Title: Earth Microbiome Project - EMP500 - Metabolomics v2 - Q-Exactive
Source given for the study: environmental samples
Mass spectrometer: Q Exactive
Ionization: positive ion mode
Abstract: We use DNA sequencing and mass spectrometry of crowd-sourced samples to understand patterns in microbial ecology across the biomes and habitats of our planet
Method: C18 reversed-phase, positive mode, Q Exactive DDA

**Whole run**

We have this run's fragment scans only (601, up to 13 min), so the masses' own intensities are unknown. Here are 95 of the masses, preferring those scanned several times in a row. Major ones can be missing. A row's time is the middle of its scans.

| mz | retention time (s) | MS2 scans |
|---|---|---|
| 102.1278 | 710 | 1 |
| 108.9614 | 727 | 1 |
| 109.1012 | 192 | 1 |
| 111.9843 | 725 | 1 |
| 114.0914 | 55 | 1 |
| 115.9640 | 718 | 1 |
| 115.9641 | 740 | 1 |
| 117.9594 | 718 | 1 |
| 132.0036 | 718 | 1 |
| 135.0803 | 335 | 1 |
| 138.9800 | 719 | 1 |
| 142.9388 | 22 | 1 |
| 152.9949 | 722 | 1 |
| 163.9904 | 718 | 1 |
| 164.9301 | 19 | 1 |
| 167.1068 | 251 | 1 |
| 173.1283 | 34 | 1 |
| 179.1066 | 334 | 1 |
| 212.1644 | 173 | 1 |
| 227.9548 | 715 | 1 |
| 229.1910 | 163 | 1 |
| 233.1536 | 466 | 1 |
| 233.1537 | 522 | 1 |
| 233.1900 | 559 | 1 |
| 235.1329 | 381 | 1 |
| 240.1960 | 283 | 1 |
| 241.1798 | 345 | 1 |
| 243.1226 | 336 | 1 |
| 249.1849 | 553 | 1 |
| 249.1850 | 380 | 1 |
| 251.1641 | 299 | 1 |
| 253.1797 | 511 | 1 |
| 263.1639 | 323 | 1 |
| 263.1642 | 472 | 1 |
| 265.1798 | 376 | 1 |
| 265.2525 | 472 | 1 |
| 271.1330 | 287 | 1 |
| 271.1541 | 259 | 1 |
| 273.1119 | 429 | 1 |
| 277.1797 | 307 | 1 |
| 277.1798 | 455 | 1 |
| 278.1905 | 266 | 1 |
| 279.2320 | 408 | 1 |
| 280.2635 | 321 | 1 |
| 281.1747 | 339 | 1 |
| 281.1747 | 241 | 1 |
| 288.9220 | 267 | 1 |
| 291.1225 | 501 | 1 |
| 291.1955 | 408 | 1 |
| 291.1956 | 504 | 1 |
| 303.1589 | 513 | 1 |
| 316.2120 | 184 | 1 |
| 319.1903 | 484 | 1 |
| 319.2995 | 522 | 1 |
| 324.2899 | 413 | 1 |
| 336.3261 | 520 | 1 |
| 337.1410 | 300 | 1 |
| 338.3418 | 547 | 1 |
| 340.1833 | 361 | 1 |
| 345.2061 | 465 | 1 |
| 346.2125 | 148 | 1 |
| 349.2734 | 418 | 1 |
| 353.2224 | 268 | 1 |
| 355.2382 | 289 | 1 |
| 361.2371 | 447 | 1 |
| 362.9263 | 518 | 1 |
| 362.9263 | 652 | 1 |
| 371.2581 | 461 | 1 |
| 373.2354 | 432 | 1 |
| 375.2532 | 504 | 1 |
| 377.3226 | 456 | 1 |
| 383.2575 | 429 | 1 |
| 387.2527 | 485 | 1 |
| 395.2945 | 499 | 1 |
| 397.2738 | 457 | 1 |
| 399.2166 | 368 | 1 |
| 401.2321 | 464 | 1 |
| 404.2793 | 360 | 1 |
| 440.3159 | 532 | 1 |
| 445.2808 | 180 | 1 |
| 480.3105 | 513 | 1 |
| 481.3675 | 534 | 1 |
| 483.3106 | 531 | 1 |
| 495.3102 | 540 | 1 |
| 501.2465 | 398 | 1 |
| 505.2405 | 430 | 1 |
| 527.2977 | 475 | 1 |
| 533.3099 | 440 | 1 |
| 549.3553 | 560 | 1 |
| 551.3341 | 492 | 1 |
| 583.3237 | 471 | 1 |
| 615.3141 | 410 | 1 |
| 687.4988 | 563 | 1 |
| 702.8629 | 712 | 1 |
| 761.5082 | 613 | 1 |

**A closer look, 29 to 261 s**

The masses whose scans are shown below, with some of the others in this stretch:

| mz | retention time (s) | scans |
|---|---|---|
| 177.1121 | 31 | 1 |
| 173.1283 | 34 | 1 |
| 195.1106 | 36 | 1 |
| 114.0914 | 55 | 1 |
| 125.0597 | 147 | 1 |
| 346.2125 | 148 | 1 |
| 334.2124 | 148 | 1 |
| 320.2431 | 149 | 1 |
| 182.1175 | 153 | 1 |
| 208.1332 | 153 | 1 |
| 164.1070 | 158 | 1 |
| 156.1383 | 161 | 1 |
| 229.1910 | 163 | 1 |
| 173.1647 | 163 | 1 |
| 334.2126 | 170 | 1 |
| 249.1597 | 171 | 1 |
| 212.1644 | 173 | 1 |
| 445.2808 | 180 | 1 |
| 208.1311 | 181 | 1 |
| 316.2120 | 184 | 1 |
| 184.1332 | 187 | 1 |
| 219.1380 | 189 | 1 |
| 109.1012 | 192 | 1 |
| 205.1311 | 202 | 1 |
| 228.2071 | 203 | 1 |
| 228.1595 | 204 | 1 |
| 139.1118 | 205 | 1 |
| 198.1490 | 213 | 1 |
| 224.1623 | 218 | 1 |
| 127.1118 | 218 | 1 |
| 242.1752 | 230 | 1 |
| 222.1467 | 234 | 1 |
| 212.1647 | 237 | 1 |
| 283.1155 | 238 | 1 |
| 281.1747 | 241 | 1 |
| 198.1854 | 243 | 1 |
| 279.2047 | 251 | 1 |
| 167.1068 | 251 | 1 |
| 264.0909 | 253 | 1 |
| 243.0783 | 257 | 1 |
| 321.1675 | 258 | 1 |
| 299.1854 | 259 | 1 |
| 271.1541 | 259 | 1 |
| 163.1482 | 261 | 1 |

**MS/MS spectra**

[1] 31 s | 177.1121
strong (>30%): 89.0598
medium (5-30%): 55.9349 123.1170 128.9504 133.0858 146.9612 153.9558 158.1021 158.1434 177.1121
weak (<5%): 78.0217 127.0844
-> The ion is C8H17O4+. (p = 0.98).
Peak formulas, by exact mass: 177.1121 precursor; 133.0858 C6H13O3+; 89.0598 C4H9O2+

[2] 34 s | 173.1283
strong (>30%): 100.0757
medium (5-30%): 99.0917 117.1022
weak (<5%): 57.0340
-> [M+H]+ of C8H16N2O2; best candidate, uncertain: N-[2-(propanoylamino)ethyl]propanamide, CCC(=O)NCCNC(=O)CC. (p = 0.53). Class: Carboxylic acids and derivatives.
Candidates for C8H16N2O2 [M+H]+, with the chance of each: N-[2-(propanoylamino)ethyl]propanamide, CCC(=O)NCCNC(=O)CC (0.53); other (0.47)
Peak formulas, by exact mass: 117.1022 C5H13N2O+; 100.0757 C5H10NO+; 99.0917 C5H11N2+

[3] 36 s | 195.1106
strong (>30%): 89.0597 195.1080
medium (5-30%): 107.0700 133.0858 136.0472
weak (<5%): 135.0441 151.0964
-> Elutes with scan 2, and together they fit one molecule, C8H16N2O2, as [M+H]+ there and [M+Na]+ here. That would make the ion C8H16N2NaO2+.

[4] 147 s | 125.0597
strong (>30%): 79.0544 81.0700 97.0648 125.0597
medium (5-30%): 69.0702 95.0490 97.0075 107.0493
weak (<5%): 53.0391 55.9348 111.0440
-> The ion is C7H9O2+. (p = 1.00).
Peak formulas, by exact mass: 125.0597 precursor; 111.0440 C6H7O2+; 107.0493 C7H7O+; 97.0648 C6H9O+; 95.0490 C6H7O+; 81.0700 C6H9+; 79.0544 C6H7+; 69.0702 C5H9+

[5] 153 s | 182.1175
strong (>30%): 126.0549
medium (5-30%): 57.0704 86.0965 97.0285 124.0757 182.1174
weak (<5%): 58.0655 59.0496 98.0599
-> The ion is C10H16NO2+. (p = 1.00).
Peak formulas, by exact mass: 182.1174 precursor; 126.0549 C6H8NO2+; 124.0757 C7H10NO+; 97.0285 C5H5O2+; 86.0965 C5H12N+; 59.0496 C3H7O+; 57.0704 C4H9+

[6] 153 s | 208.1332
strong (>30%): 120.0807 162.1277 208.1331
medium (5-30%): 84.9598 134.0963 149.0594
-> The ion is C12H18NO2+. (p = 1.00).
Peak formulas, by exact mass: 208.1331 precursor; 162.1277 C11H16N+; 149.0594 C9H9O2+; 134.0963 C9H12N+; 120.0807 C8H10N+

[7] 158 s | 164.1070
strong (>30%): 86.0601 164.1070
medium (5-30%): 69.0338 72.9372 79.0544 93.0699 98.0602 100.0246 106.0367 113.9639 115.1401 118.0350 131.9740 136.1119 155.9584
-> The ion is C10H14NO+. (p = 0.99).
Peak formulas, by exact mass: 164.1070 precursor; 136.1119 C9H14N+; 98.0602 C5H8NO+; 93.0699 C7H9+; 86.0601 C4H8NO+; 79.0544 C6H7+; 69.0338 C4H5O+

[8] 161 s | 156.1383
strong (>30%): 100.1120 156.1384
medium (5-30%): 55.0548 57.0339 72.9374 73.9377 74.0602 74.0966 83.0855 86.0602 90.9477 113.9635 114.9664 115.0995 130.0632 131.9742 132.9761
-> The ion is C9H18NO+. May be an in-source fragment. (p = 0.99).
Peak formulas, by exact mass: 156.1384 precursor; 100.1120 C6H14N+; 86.0602 C4H8NO+; 83.0855 C6H11+; 74.0966 C4H12N+; 74.0602 C3H8NO+; 57.0339 C3H5O+; 55.0548 C4H7+

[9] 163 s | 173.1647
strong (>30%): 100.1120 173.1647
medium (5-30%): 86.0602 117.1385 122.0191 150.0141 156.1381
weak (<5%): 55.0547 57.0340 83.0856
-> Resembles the [M+H]+ spectrum of C3:0 Cadaverine (CCC(=O)NCCCCCN, m/z 159.1492); the precursor differs by +CH2. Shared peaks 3, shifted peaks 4. Likely C9H20N2O, observed as [M+H]+. Suggests one more CH2 (methylated form or homolog). Treat the relationship as a lead only.
Peak formulas, by exact mass: 173.1647 precursor; 156.1381 C9H18NO+; 117.1385 C6H17N2+; 100.1120 C6H14N+; 86.0602 C4H8NO+; 83.0856 C6H11+; 57.0340 C3H5O+

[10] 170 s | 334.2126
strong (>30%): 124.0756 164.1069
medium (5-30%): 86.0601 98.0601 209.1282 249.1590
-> Likely formula C18H27N3O3 ([M+H]+, ion C18H28N3O3+). (p = 0.92).
Candidates for C18H27N3O3 [M+H]+, with the chance of each: O=C1CCCN1C=CCC(CCN1CCCC1=O)N1CCCC1=O (in silico) (0.07); O=C1CCCN1C1CC(N2CCCC2=O)CC(N2CCCC2=O)C1 (in silico) (0.03); other (0.90)
Peak formulas, by exact mass: 249.1590 C14H21N2O2+; 209.1282 C11H17N2O2+; 164.1069 C10H14NO+; 124.0756 C7H10NO+; 98.0601 C5H8NO+; 86.0601 C4H8NO+

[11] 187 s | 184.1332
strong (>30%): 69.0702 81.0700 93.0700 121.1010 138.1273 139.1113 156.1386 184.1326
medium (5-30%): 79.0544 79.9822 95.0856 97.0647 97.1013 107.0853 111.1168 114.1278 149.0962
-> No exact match. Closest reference: Sebacic acid, O=C(O)CCCCCCCCC(=O)O ([M+H-H2O]+ 185.1172), shifted by -0.9840 (+HN -O). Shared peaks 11, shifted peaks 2. That gives C10H18NO2+. The link is tentative.
Peak formulas, by exact mass: 184.1326 precursor; 156.1386 C9H18NO+; 149.0962 C10H13O+; 139.1113 C9H15O+; 138.1273 C9H16N+; 121.1010 C9H13+; 111.1168 C8H15+; 107.0853 C8H11+; 97.1013 C7H13+; 97.0647 C6H9O+; 95.0856 C7H11+; 93.0700 C7H9+; 81.0700 C6H9+; 79.0544 C6H7+; 69.0702 C5H9+

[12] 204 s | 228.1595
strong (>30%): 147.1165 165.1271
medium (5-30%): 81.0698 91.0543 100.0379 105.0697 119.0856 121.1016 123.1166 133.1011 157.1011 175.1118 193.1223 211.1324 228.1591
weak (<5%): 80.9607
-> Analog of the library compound (NC(CCCCCC(=O)O)CCCCC(=O)O); mass difference -18.0106, -H2O. (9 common, 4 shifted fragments) That gives C12H22NO3+. The link is tentative.
Peak formulas, by exact mass: 228.1591 precursor; 211.1324 C12H19O3+; 193.1223 C12H17O2+; 175.1118 C12H15O+; 165.1271 C11H17O+; 157.1011 C12H13+; 147.1165 C11H15+; 133.1011 C10H13+; 123.1166 C9H15+; 121.1016 C9H13+; 119.0856 C9H11+; 105.0697 C8H9+; 91.0543 C7H7+; 81.0698 C6H9+

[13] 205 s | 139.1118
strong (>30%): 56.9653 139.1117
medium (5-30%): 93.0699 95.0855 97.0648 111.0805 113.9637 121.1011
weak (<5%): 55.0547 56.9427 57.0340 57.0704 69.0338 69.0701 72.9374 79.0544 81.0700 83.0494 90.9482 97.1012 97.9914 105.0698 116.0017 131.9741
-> The ion is C9H15O+. (p = 1.00).
Candidates, with the chance of each: Trans,cis-2,6-Nonadienal, CCC=CCCC=CC=O as [M+H]+ (0.05); 4-Hydroxynonenal, CCCCCC(O)C=CC=O as [M+H-H2O]+ (0.05); 2-prop-2-enylcyclohexan-1-one, C=CCC1CCCCC1=O as [M+H]+ (0.03); other (0.87)
Peak formulas, by exact mass: 139.1117 precursor; 121.1011 C9H13+; 111.0805 C7H11O+; 105.0698 C8H9+; 97.0648 C6H9O+; 95.0855 C7H11+; 93.0699 C7H9+; 83.0494 C5H7O+; 81.0700 C6H9+; 79.0544 C6H7+; 69.0701 C5H9+; 69.0338 C4H5O+; 57.0340 C3H5O+; 55.0547 C4H7+

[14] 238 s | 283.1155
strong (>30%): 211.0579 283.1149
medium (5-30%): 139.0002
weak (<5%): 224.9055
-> The ion is C12H20NaO6+. (p = 0.93).
Peak formulas, by exact mass: 283.1149 precursor; 211.0579 C8H12NaO5+; 139.0002 C4H4NaO4+

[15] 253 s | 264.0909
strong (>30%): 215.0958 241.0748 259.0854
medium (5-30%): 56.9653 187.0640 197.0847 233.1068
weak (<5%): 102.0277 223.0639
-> Likely metal adduct ion. (p = 0.76)

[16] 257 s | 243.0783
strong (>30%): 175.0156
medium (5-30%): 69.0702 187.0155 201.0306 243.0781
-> Likely formula C11H15O4P ([M+H]+, ion C11H16O4P+). (p = 0.78).
Candidates for C11H15O4P [M+H]+, with the chance of each: CC1(C)COP(=O)(Oc2ccccc2)OC1 (0.49); CC1(C)CCOP(=O)(Oc2ccccc2)O1 (0.08); CC1CC(C)OP(=O)(Oc2ccccc2)O1 (0.03); other (0.40)
Peak formulas, by exact mass: 243.0781 precursor; 201.0306 C8H10O4P+; 187.0155 C7H8O4P+; 175.0156 C6H8O4P+; 69.0702 C5H9+

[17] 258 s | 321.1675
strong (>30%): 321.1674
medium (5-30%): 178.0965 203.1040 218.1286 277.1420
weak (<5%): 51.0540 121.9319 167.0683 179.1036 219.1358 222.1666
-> Formula candidates: C16H26NaO5+, score 0.14.

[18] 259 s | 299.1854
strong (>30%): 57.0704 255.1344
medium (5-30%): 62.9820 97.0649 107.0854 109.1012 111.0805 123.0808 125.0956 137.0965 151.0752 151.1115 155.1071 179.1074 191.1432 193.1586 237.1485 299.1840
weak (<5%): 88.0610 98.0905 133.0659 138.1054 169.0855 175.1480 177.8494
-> Tentative composition C16H27O5+. (p = 0.56).
Peak formulas, by exact mass: 299.1840 precursor; 237.1485 C14H21O3+; 193.1586 C13H21O+; 191.1432 C13H19O+; 179.1074 C11H15O2+; 175.1480 C13H19+; 169.0855 C9H13O3+; 155.1071 C9H15O2+; 151.1115 C10H15O+; 151.0752 C9H11O2+; 137.0965 C9H13O+; 125.0956 C8H13O+; 123.0808 C8H11O+; 111.0805 C7H11O+; 109.1012 C8H13+; 107.0854 C8H11+; 97.0649 C6H9O+; 57.0704 C4H9+

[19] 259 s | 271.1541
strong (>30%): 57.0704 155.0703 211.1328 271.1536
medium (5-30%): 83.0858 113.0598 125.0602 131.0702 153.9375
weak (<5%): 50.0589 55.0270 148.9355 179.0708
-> Likely formula C14H22O5 ([M+H]+, ion C14H23O5+). (p = 0.76).
Peak formulas, by exact mass: 271.1536 precursor; 211.1328 C12H19O3+; 155.0703 C8H11O3+; 131.0702 C6H11O3+; 125.0602 C7H9O2+; 113.0598 C6H9O2+; 83.0858 C6H11+; 57.0704 C4H9+

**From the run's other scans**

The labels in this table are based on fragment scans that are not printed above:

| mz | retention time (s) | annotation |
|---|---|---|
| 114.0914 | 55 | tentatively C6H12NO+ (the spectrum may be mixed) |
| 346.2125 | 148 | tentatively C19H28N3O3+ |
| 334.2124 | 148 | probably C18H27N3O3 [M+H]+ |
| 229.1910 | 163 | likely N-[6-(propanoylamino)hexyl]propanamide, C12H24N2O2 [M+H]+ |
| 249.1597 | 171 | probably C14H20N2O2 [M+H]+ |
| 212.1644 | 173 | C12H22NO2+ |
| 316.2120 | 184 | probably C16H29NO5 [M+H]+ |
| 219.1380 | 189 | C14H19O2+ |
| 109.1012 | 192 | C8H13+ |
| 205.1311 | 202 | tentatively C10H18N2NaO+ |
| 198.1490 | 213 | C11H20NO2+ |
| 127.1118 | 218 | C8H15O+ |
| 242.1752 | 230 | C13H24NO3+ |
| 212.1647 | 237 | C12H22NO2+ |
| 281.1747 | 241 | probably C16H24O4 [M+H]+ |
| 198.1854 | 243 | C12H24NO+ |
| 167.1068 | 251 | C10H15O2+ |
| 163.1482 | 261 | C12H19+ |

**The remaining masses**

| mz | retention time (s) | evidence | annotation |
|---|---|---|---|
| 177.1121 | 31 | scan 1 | C8H17O4+ |
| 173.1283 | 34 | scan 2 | tentatively N-[2-(propanoylamino)ethyl]propanamide, C8H16N2O2 [M+H]+, usually a lab contaminant |
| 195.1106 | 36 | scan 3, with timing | probably [M+Na]+ of the molecule that gives 173.1283 (tentatively N-[2-(propanoylamino)ethyl]propanamide), usually a lab contaminant |
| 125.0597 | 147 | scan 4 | C7H9O2+ |
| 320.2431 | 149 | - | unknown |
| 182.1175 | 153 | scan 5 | C10H16NO2+ |
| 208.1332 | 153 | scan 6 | C12H18NO2+ |
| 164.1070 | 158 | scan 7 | C10H14NO+ |
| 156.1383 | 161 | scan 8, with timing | probably [M+H-NH3]+ of the molecule that gives 173.1647 (C9H20N2O) |
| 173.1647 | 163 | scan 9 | probably C9H20N2O [M+H]+ |
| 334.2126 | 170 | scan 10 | probably C18H27N3O3 [M+H]+ |
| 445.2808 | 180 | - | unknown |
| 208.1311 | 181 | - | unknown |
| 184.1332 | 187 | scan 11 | C10H18NO2+ |
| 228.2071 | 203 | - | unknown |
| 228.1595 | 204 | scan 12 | C12H22NO3+ |
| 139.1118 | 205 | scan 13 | C9H15O+ |
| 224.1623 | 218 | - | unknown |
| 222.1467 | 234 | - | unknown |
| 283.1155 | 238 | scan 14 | C12H20NaO6+ |
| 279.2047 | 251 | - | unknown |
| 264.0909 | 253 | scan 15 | probably a metal adduct ion |
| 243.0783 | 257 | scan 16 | probably C11H15O4P [M+H]+ |
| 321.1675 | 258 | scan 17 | unknown |
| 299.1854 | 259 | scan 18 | tentatively C16H27O5+ |
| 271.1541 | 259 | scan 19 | probably C14H22O5 [M+H]+ |

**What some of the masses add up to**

- At 34 s, 2 masses probably come from one molecule, tentatively N-[2-(propanoylamino)ethyl]propanamide (C8H16N2O2), usually a lab contaminant: 173.1283 [M+H]+ and 195.1106 [M+Na]+.
- At 163 s, 2 masses probably come from one molecule, C9H20N2O: 173.1647 [M+H]+ and 156.1383 [M+H-NH3]+.